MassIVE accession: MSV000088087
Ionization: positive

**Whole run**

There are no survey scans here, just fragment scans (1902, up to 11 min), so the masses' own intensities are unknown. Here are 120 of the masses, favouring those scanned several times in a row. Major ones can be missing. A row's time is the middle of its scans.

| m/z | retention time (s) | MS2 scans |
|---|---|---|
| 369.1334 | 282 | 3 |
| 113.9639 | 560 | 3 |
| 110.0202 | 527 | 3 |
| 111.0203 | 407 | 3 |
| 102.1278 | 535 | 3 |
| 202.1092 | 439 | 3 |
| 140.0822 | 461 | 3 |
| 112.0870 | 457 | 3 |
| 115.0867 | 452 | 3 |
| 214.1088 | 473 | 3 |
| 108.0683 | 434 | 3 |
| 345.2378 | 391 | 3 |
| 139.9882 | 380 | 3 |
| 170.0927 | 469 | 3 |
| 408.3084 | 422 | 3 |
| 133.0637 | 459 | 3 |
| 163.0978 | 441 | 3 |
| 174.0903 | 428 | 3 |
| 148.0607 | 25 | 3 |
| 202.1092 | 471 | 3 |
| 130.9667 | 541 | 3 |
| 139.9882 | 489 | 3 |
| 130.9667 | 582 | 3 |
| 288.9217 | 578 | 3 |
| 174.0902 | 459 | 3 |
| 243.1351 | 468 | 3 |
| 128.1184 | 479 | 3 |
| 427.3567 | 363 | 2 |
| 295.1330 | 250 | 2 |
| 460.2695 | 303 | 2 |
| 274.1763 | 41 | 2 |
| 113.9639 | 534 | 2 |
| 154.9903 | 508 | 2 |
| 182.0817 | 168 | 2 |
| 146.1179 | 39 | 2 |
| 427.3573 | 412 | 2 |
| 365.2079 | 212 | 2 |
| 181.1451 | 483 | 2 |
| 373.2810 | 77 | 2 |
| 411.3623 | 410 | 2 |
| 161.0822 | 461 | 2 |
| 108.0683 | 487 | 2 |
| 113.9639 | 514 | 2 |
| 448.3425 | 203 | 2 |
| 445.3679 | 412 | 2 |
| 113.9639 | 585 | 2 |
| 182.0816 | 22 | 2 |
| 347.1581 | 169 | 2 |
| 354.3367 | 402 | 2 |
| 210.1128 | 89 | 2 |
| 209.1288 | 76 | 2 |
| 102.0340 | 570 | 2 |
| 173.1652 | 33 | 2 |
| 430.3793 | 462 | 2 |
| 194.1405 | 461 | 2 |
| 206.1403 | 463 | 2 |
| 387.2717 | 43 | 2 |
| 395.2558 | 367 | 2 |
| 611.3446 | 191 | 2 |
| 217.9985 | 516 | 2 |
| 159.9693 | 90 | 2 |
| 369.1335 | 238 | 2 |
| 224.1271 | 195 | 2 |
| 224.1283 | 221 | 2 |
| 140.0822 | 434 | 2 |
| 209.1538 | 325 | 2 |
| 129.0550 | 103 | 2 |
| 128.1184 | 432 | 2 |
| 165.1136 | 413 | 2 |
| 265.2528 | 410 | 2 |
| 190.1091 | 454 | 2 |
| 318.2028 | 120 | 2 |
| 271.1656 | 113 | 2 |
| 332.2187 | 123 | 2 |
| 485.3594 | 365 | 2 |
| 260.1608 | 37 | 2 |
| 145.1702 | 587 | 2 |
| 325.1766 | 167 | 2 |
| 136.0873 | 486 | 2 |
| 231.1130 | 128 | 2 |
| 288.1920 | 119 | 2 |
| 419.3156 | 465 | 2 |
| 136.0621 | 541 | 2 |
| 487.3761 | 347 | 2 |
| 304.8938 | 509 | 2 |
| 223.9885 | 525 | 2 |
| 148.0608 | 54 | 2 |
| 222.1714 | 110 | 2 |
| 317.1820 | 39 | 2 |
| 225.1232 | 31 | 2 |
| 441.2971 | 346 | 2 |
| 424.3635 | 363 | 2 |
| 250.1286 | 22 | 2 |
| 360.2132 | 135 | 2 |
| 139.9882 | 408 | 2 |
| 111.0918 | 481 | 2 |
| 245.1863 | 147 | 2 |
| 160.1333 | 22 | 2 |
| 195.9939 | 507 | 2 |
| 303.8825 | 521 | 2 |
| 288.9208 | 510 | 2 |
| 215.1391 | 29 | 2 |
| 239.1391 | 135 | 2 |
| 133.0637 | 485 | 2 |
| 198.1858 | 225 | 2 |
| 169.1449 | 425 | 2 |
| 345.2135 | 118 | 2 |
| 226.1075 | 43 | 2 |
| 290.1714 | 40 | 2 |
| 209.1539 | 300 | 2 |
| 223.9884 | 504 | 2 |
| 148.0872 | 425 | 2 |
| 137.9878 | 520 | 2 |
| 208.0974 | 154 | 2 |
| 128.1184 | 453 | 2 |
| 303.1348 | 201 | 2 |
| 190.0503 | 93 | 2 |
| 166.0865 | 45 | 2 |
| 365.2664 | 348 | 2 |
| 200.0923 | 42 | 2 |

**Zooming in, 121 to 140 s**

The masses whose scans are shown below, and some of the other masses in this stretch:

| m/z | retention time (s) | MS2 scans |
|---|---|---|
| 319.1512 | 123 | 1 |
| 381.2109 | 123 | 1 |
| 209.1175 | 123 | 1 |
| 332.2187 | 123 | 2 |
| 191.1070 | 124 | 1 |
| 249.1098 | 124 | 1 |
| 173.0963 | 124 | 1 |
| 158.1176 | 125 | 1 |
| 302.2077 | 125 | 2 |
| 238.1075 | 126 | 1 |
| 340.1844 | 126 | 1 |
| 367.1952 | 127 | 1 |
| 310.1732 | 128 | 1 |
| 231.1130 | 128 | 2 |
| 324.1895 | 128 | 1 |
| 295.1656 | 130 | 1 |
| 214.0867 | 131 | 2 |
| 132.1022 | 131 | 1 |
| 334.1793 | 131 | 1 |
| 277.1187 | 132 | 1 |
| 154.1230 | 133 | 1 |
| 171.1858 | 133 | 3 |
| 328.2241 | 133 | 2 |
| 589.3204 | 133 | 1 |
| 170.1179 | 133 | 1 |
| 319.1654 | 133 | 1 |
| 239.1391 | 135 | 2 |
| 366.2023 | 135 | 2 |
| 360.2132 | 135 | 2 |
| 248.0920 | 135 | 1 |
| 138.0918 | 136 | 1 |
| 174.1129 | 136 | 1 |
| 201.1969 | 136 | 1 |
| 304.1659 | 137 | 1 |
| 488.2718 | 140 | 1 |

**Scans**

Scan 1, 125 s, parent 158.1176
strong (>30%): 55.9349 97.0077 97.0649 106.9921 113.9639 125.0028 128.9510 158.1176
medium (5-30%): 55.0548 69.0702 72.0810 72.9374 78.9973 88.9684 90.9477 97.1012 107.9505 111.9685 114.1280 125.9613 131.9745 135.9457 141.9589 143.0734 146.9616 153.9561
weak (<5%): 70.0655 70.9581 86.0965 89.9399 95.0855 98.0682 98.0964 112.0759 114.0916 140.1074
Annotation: C8H16NO2+; most likely C8H15NO2 as [M+H]+. No structure assigned. Some main peaks are unassigned, so the spectrum may be mixed.

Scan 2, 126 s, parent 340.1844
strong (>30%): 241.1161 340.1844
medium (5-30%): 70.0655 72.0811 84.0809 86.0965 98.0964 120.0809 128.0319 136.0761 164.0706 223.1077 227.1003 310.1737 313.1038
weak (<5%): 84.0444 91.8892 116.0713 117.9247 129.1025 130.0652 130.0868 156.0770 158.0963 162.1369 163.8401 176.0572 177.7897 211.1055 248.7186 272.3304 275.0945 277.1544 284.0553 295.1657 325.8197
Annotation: Ion formula probably C14H27N3NaO5+. Confidence 0.67.
Annotated peaks:
  70.0655 = C4H8N+
  72.0811 = C4H10N+
  84.0444 = C4H6NO+
  84.0809 = C5H10N+
  86.0965 = C5H12N+
  98.0964 = C6H12N+
  116.0713 = C5H10NO2+
  120.0809 = C8H10N+
  128.0319 = C3H7NNaO3+
  129.1025 = C6H13N2O+
  130.0652 = C9H8N+
  130.0868 = C6H12NO2+
  136.0761 = C8H10NO+
  156.0770 = C6H10N3O2+
  158.0963 = C11H12N+
  164.0706 = C9H10NO2+
  211.1055 = C8H16N2NaO3+
  223.1077 = C11H15N2O3+
  227.1003 = C8H16N2NaO4+
  241.1161 = C9H18N2NaO4+ (loss of C5H9NO)
  310.1737 = C13H25N3NaO4+ (loss of CH2O)
  340.1844 = C14H27N3NaO5+ precursor
Ranked candidates for C14H27N3O5 [M+Na]+:
  Leu-Val-Ser, CC(C)CC(N)C(=O)NC(C(=O)NC(CO)C(=O)O)C(C)C (0.14)
  Leu-Ser-Val, CC(C)CC(N)C(=O)NC(CO)C(=O)NC(C(=O)O)C(C)C (0.08)
  Val-Leu-Ser, CC(C)CC(NC(=O)C(N)C(C)C)C(=O)NC(CO)C(=O)O (0.05)
  Ser-Leu-Val, CC(C)CC(NC(=O)C(N)CO)C(=O)NC(C(=O)O)C(C)C (0.04)
  CCC(NC(=O)C(N)CC(C)C)C(=O)NC(C(=O)O)C(C)O (in silico) (0.03)
  other (0.66)

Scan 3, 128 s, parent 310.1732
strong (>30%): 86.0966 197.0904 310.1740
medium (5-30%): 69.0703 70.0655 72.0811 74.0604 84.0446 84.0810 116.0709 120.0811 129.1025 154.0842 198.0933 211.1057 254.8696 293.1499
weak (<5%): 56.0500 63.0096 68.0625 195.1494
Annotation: C13H25N3NaO4+; most likely C13H25N3O4 as [M+Na]+. No structure assigned. Confidence 0.88.
Annotated peaks:
  56.0500 = C3H6N+
  69.0703 = C5H9+
  70.0655 = C4H8N+
  72.0811 = C4H10N+
  74.0604 = C3H8NO+
  84.0446 = C4H6NO+
  84.0810 = C5H10N+
  86.0966 = C5H12N+
  116.0709 = C5H10NO2+
  120.0811 = C8H10N+
  129.1025 = C6H13N2O+
  154.0842 = C6H13NNaO2+
  195.1494 = C11H19N2O+
  197.0904 = C7H14N2NaO3+
  211.1057 = C8H16N2NaO3+ (loss of C5H9NO)
  310.1740 = C13H25N3NaO4+ precursor
Ranked candidates for C13H25N3O4 [M+Na]+:
  Ile-Gly-Val, CCC(C)C(N)C(=O)NCC(=O)NC(C(=O)O)C(C)C (0.12)
  other (0.88)

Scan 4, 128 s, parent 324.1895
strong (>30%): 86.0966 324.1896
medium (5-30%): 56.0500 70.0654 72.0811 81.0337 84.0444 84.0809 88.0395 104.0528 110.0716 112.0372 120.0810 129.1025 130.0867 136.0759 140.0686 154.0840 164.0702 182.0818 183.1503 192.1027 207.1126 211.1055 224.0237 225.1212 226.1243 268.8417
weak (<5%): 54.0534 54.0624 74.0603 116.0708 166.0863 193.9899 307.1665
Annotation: Ion formula probably C14H27N3NaO4+. Confidence 0.50.
Annotated peaks:
  56.0500 = C3H6N+
  70.0654 = C4H8N+
  72.0811 = C4H10N+
  74.0603 = C3H8NO+
  81.0337 = C5H5O+
  84.0444 = C4H6NO+
  84.0809 = C5H10N+
  86.0966 = C5H12N+
  88.0395 = C3H6NO2+
  110.0716 = C5H8N3+
  112.0372 = C3H7NNaO2+
  116.0708 = C5H10NO2+
  120.0810 = C8H10N+
  129.1025 = C6H13N2O+
  130.0867 = C6H12NO2+
  136.0759 = C8H10NO+
  140.0686 = C5H11NNaO2+
  154.0840 = C6H13NNaO2+
  164.0702 = C9H10NO2+
  166.0863 = C9H12NO2+
  182.0818 = C9H12NO3+
  183.1503 = C10H19N2O+
  192.1027 = C11H14NO2+
  207.1126 = C11H15N2O2+
  211.1055 = C8H16N2NaO3+
  225.1212 = C9H18N2NaO3+ (loss of C5H9NO)
  324.1896 = C14H27N3NaO4+ precursor

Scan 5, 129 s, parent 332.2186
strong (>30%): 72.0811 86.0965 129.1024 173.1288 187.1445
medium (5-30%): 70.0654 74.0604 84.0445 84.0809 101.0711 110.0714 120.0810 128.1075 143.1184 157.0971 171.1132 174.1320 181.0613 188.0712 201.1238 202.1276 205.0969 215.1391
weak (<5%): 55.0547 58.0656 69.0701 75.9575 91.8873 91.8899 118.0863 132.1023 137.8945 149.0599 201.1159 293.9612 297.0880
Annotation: C15H30N3O5+; most likely C15H29N3O5 as [M+H]+. No structure assigned. Confidence 0.94.
Annotated peaks:
  69.0701 = C5H9+
  70.0654 = C4H8N+
  72.0811 = C4H10N+
  74.0604 = C3H8NO+
  84.0445 = C4H6NO+
  84.0809 = C5H10N+
  86.0965 = C5H12N+
  101.0711 = C4H9N2O+
  110.0714 = C5H8N3+
  118.0863 = C5H12NO2+
  120.0810 = C8H10N+
  128.1075 = C7H14NO+
  129.1024 = C6H13N2O+
  132.1023 = C6H14NO2+
  143.1184 = C7H15N2O+
  149.0599 = C9H9O2+
  157.0971 = C7H13N2O2+
  171.1132 = C8H15N2O2+
  173.1288 = C8H17N2O2+
  181.0613 = C8H9N2O3+
  187.1445 = C9H19N2O2+
  201.1238 = C9H17N2O3+
  215.1391 = C10H19N2O3+
Ranked candidates for C15H29N3O5 [M+H]+:
  Thr-Val-Leu, CC(C)CC(NC(=O)C(NC(=O)C(N)C(C)O)C(C)C)C(=O)O (0.20)
  Thr-Val-Ile, CCC(C)C(NC(=O)C(NC(=O)C(N)C(C)O)C(C)C)C(=O)O (0.14)
  other (0.66)

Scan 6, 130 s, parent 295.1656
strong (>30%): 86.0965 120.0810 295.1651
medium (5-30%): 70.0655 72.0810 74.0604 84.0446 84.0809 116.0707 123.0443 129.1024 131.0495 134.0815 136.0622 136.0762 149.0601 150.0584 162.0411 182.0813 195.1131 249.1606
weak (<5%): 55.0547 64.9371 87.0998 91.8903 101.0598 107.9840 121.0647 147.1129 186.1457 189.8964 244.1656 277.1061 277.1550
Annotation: Composition C15H23N2O4+; not identified further. Confidence 0.98. Likely class: Carboxylic acids and derivatives.
Annotated peaks:
  70.0655 = C4H8N+
  72.0810 = C4H10N+
  74.0604 = C3H8NO+
  84.0446 = C4H6NO+
  84.0809 = C5H10N+
  86.0965 = C5H12N+
  101.0598 = C5H9O2+
  116.0707 = C5H10NO2+
  120.0810 = C8H10N+
  121.0647 = C8H9O+
  123.0443 = C7H7O2+
  129.1024 = C6H13N2O+
  131.0495 = C9H7O+
  134.0815 = C5H12NO3+
  136.0762 = C8H10NO+
  147.1129 = C6H15N2O2+
  149.0601 = C9H9O2+
  182.0813 = C9H12NO3+
  195.1131 = C10H15N2O2+
  249.1606 = C14H21N2O2+ (loss of CH2O2)
  277.1550 = C15H21N2O3+ (loss of H2O)
  295.1651 = C15H23N2O4+ precursor

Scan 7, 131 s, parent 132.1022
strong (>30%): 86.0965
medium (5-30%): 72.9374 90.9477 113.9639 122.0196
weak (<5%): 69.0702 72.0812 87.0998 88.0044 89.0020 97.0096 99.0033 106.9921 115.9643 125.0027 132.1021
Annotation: Composition C6H14NO2+; not identified further. Confidence 1.00. Likely class: Carboxylic acids and derivatives. May be an in-source fragment.
Annotated peaks:
  69.0702 = C5H9+ (loss of CH5NO2)
  72.0812 = C4H10N+ (loss of C2H4O2)
  86.0965 = C5H12N+ (loss of CH2O2)
  132.1021 = C6H14NO2+ precursor

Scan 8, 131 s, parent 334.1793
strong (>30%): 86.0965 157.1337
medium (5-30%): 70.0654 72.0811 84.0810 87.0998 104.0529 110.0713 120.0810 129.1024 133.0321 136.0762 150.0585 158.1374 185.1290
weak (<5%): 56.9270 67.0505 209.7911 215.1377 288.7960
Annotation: [M+H]+ of C14H27N3O4S; a weak lead is Ala-Leu-Met, CSCCC(NC(=O)C(CC(C)C)NC(=O)C(C)N)C(=O)O or something close to it. Confidence 0.51.
Annotated peaks:
  70.0654 = C4H8N+
  72.0811 = C4H10N+
  84.0810 = C5H10N+
  86.0965 = C5H12N+
  104.0529 = C4H10NS+
  110.0713 = C5H8N3+
  120.0810 = C8H10N+
  129.1024 = C6H13N2O+
  133.0321 = C5H9O2S+
  136.0762 = C8H10NO+
  150.0585 = C5H12NO2S+
  157.1337 = C8H17N2O+
  185.1290 = C9H17N2O2+
Ranked candidates for C14H27N3O4S [M+H]+:
  Ala-Leu-Met, CSCCC(NC(=O)C(CC(C)C)NC(=O)C(C)N)C(=O)O (0.20)
  Ala-Ile-Met, CCC(C)C(NC(=O)C(C)N)C(=O)NC(CCSC)C(=O)O (0.12)
  other (0.68)

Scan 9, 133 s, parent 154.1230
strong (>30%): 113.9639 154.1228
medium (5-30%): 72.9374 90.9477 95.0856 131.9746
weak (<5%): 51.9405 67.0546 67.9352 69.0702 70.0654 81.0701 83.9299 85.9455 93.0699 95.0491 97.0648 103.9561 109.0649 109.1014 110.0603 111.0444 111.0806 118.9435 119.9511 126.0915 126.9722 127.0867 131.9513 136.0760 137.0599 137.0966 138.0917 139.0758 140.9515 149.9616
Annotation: Reads as inorganic or metal-containing ion. Confidence 0.80.

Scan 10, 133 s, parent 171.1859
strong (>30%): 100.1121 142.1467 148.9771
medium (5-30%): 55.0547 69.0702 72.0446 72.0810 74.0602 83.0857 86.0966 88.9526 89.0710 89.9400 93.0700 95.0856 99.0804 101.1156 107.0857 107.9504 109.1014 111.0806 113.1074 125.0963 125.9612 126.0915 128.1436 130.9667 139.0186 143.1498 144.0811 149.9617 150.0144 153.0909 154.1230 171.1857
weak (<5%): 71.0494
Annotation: C10H23N2+; most likely C10H22N2 as [M+H]+. No structure assigned. Confidence 0.84.
Annotated peaks:
  55.0547 = C4H7+
  69.0702 = C5H9+
  72.0810 = C4H10N+ (loss of C6H13N)
  83.0857 = C6H11+ (loss of C4H12N2)
  86.0966 = C5H12N+ (loss of C5H11N)
  93.0700 = C7H9+
  100.1121 = C6H14N+ (loss of C4H9N)
  113.1074 = C6H13N2+ (loss of C4H10)
  128.1436 = C8H18N+ (loss of C2H5N)
  171.1857 = C10H23N2+ precursor

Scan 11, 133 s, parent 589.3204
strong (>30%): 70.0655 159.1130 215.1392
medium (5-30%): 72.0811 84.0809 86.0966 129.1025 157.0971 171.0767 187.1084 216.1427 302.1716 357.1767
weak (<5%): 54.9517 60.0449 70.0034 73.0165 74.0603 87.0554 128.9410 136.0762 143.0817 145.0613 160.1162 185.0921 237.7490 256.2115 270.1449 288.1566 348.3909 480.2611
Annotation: Small ions: 171.0767 C7H11N2O3+, 159.1130 C7H15N2O2+, 157.0971 C7H13N2O2+, 129.1025 C6H13N2O+, 86.0966 C5H12N+, 84.0809 C5H10N+, 72.0811 C4H10N+, 70.0655 C4H8N+. No formula scored well. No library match.

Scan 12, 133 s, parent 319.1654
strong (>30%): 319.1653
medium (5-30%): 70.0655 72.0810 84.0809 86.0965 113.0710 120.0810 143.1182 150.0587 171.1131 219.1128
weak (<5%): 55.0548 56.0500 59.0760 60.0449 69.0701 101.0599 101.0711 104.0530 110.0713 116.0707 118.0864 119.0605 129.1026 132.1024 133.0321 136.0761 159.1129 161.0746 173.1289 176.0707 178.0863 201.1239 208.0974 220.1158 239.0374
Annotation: C17H23N2O4+; most likely C17H22N2O4 as [M+H]+. No structure assigned. A better scan would help confirm this. Confidence 0.71.
Annotated peaks:
  55.0548 = C4H7+
  56.0500 = C3H6N+
  60.0449 = C2H6NO+
  69.0701 = C5H9+
  70.0655 = C4H8N+
  72.0810 = C4H10N+
  84.0809 = C5H10N+
  86.0965 = C5H12N+
  101.0599 = C5H9O2+
  101.0711 = C4H9N2O+
  113.0710 = C5H9N2O+
  116.0707 = C5H10NO2+
  118.0864 = C5H12NO2+
  119.0605 = C7H7N2+
  120.0810 = C8H10N+
  129.1026 = C6H13N2O+
  132.1024 = C6H14NO2+
  136.0761 = C8H10NO+
  143.1182 = C7H15N2O+
  159.1129 = C7H15N2O2+
  171.1131 = C8H15N2O2+
  173.1289 = C8H17N2O2+
  176.0707 = C10H10NO2+
  178.0863 = C10H12NO2+
  201.1239 = C9H17N2O3+
  208.0974 = C11H14NO3+
  219.1128 = C12H15N2O2+
  319.1653 = C17H23N2O4+ precursor

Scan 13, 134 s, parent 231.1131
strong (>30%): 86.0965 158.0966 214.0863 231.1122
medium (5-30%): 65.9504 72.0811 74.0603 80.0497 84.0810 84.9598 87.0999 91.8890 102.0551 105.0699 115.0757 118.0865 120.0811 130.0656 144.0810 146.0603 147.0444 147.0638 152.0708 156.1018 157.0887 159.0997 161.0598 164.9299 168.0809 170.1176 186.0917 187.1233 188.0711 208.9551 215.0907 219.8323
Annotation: Composition C13H15N2O2+; not identified further. Confidence 1.00.
Annotated peaks:
  72.0811 = C4H10N+
  74.0603 = C3H8NO+
  80.0497 = C5H6N+
  84.0810 = C5H10N+
  102.0551 = C4H8NO2+
  105.0699 = C8H9+
  115.0757 = C6H11O2+
  120.0811 = C8H10N+
  130.0656 = C9H8N+
  144.0810 = C10H10N+ (loss of C3H5NO2)
  146.0603 = C9H8NO+ (loss of C4H7NO)
  147.0444 = C9H7O2+ (loss of C4H8N2)
  152.0708 = C8H10NO2+ (loss of C5H5N)
  158.0966 = C11H12N+ (loss of C2H3NO2)
  161.0598 = C10H9O2+ (loss of C3H6N2)
  168.0809 = C12H10N+ (loss of CH5NO2)
  186.0917 = C12H12NO+ (loss of CH3NO)
  187.1233 = C12H15N2+ (loss of CO2)
  188.0711 = C11H10NO2+ (loss of C2H5N)
  214.0863 = C13H12NO2+ (loss of NH3)
  231.1122 = C13H15N2O2+ precursor

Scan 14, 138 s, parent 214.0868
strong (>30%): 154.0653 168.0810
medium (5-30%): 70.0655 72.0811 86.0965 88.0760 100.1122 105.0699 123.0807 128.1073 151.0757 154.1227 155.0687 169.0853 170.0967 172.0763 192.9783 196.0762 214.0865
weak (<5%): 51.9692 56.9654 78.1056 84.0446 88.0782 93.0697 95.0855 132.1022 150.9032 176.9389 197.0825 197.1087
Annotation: Composition C13H12NO2+; not identified further. Confidence 0.99.
Annotated peaks:
  105.0699 = C8H9+
  154.0653 = C11H8N+ (loss of C2H4O2)
  168.0810 = C12H10N+ (loss of CH2O2)
  170.0967 = C12H12N+ (loss of CO2)
  172.0763 = C11H10NO+ (loss of C2H2O)
  196.0762 = C13H10NO+ (loss of H2O)
  214.0865 = C13H12NO2+ precursor

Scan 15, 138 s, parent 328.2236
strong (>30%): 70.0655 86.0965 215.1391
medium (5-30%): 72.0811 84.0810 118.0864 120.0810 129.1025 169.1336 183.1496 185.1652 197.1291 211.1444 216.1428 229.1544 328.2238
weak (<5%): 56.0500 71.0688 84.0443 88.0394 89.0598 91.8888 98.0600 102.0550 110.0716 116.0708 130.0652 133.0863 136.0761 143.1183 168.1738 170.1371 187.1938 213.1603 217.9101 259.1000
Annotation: C16H30N3O4+; most likely C16H29N3O4 as [M+H]+. No structure assigned. Confidence 0.98.
Annotated peaks:
  70.0655 = C4H8N+
  72.0811 = C4H10N+
  84.0810 = C5H10N+
  86.0965 = C5H12N+
  116.0708 = C5H10NO2+
  118.0864 = C5H12NO2+
  120.0810 = C8H10N+
  129.1025 = C6H13N2O+
  136.0761 = C8H10NO+
  169.1336 = C9H17N2O+
  183.1496 = C10H19N2O+
  185.1652 = C10H21N2O+
  197.1291 = C10H17N2O2+
  211.1444 = C11H19N2O2+
  215.1391 = C10H19N2O3+
  229.1544 = C11H21N2O3+ (loss of C5H9NO)
  328.2238 = C16H30N3O4+ precursor
Ranked candidates for C16H29N3O4 [M+H]+:
  Ile-Pro-Val, CCC(C)C(N)C(=O)N1CCCC1C(=O)NC(C(=O)O)C(C)C (0.28)
  Leu-Pro-Val, CC(C)CC(N)C(=O)N1CCCC1C(=O)NC(C(=O)O)C(C)C (0.10)
  CCC(C)C(NC(=O)C1CCCN1C(=O)C(N)C(C)C)C(=O)O (0.03)
  other (0.59)

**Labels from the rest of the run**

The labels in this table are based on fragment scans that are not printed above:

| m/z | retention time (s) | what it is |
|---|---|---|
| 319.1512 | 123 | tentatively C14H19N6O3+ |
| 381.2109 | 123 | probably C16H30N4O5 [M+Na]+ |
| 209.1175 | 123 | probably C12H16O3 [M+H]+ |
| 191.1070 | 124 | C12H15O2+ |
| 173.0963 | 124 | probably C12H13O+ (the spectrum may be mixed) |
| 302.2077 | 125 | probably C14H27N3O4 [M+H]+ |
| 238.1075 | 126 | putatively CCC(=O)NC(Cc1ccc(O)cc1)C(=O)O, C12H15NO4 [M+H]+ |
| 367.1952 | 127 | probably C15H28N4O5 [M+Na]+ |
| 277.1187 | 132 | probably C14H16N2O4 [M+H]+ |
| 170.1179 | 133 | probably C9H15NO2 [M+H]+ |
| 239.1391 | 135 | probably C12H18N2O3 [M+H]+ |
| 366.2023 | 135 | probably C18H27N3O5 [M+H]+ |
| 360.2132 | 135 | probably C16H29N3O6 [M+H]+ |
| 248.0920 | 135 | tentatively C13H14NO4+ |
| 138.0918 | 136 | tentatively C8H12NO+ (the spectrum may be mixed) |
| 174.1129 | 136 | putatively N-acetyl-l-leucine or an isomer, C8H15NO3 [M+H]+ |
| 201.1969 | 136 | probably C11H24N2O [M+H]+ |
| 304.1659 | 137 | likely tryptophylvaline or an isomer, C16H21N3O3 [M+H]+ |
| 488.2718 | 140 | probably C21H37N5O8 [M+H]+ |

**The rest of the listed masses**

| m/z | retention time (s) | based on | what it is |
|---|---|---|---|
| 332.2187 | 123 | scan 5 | probably C15H29N3O5 [M+H]+ |
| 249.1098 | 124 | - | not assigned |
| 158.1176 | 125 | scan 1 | probably C8H15NO2 [M+H]+ (the spectrum may be mixed) |
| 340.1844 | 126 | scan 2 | tentatively C14H27N3NaO5+ |
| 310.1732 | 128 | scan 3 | probably C13H25N3O4 [M+Na]+ |
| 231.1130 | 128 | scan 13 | C13H15N2O2+ |
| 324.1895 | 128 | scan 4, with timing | probably [M+Na]+ of the molecule that gives 302.2077 (C14H27N3O4) |
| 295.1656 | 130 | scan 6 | C15H23N2O4+ |
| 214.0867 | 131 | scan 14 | C13H12NO2+ |
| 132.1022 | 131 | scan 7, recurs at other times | C6H14NO2+ (perhaps background, or a peak's tail) |
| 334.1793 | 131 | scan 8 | tentatively Ala-Leu-Met or an isomer, C14H27N3O4S [M+H]+ |
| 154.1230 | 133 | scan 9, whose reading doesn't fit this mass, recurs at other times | not assigned (perhaps background, or a peak's tail) |
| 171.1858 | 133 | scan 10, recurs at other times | probably C10H22N2 [M+H]+ (perhaps background, or a peak's tail) |
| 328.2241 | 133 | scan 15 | probably C16H29N3O4 [M+H]+ |
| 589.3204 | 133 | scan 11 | not assigned |
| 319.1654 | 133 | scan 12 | probably C17H22N2O4 [M+H]+ |

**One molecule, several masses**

- At 125 s, 2 masses probably come from one molecule, C14H27N3O4: 302.2077 [M+H]+ and 324.1895 [M+Na]+.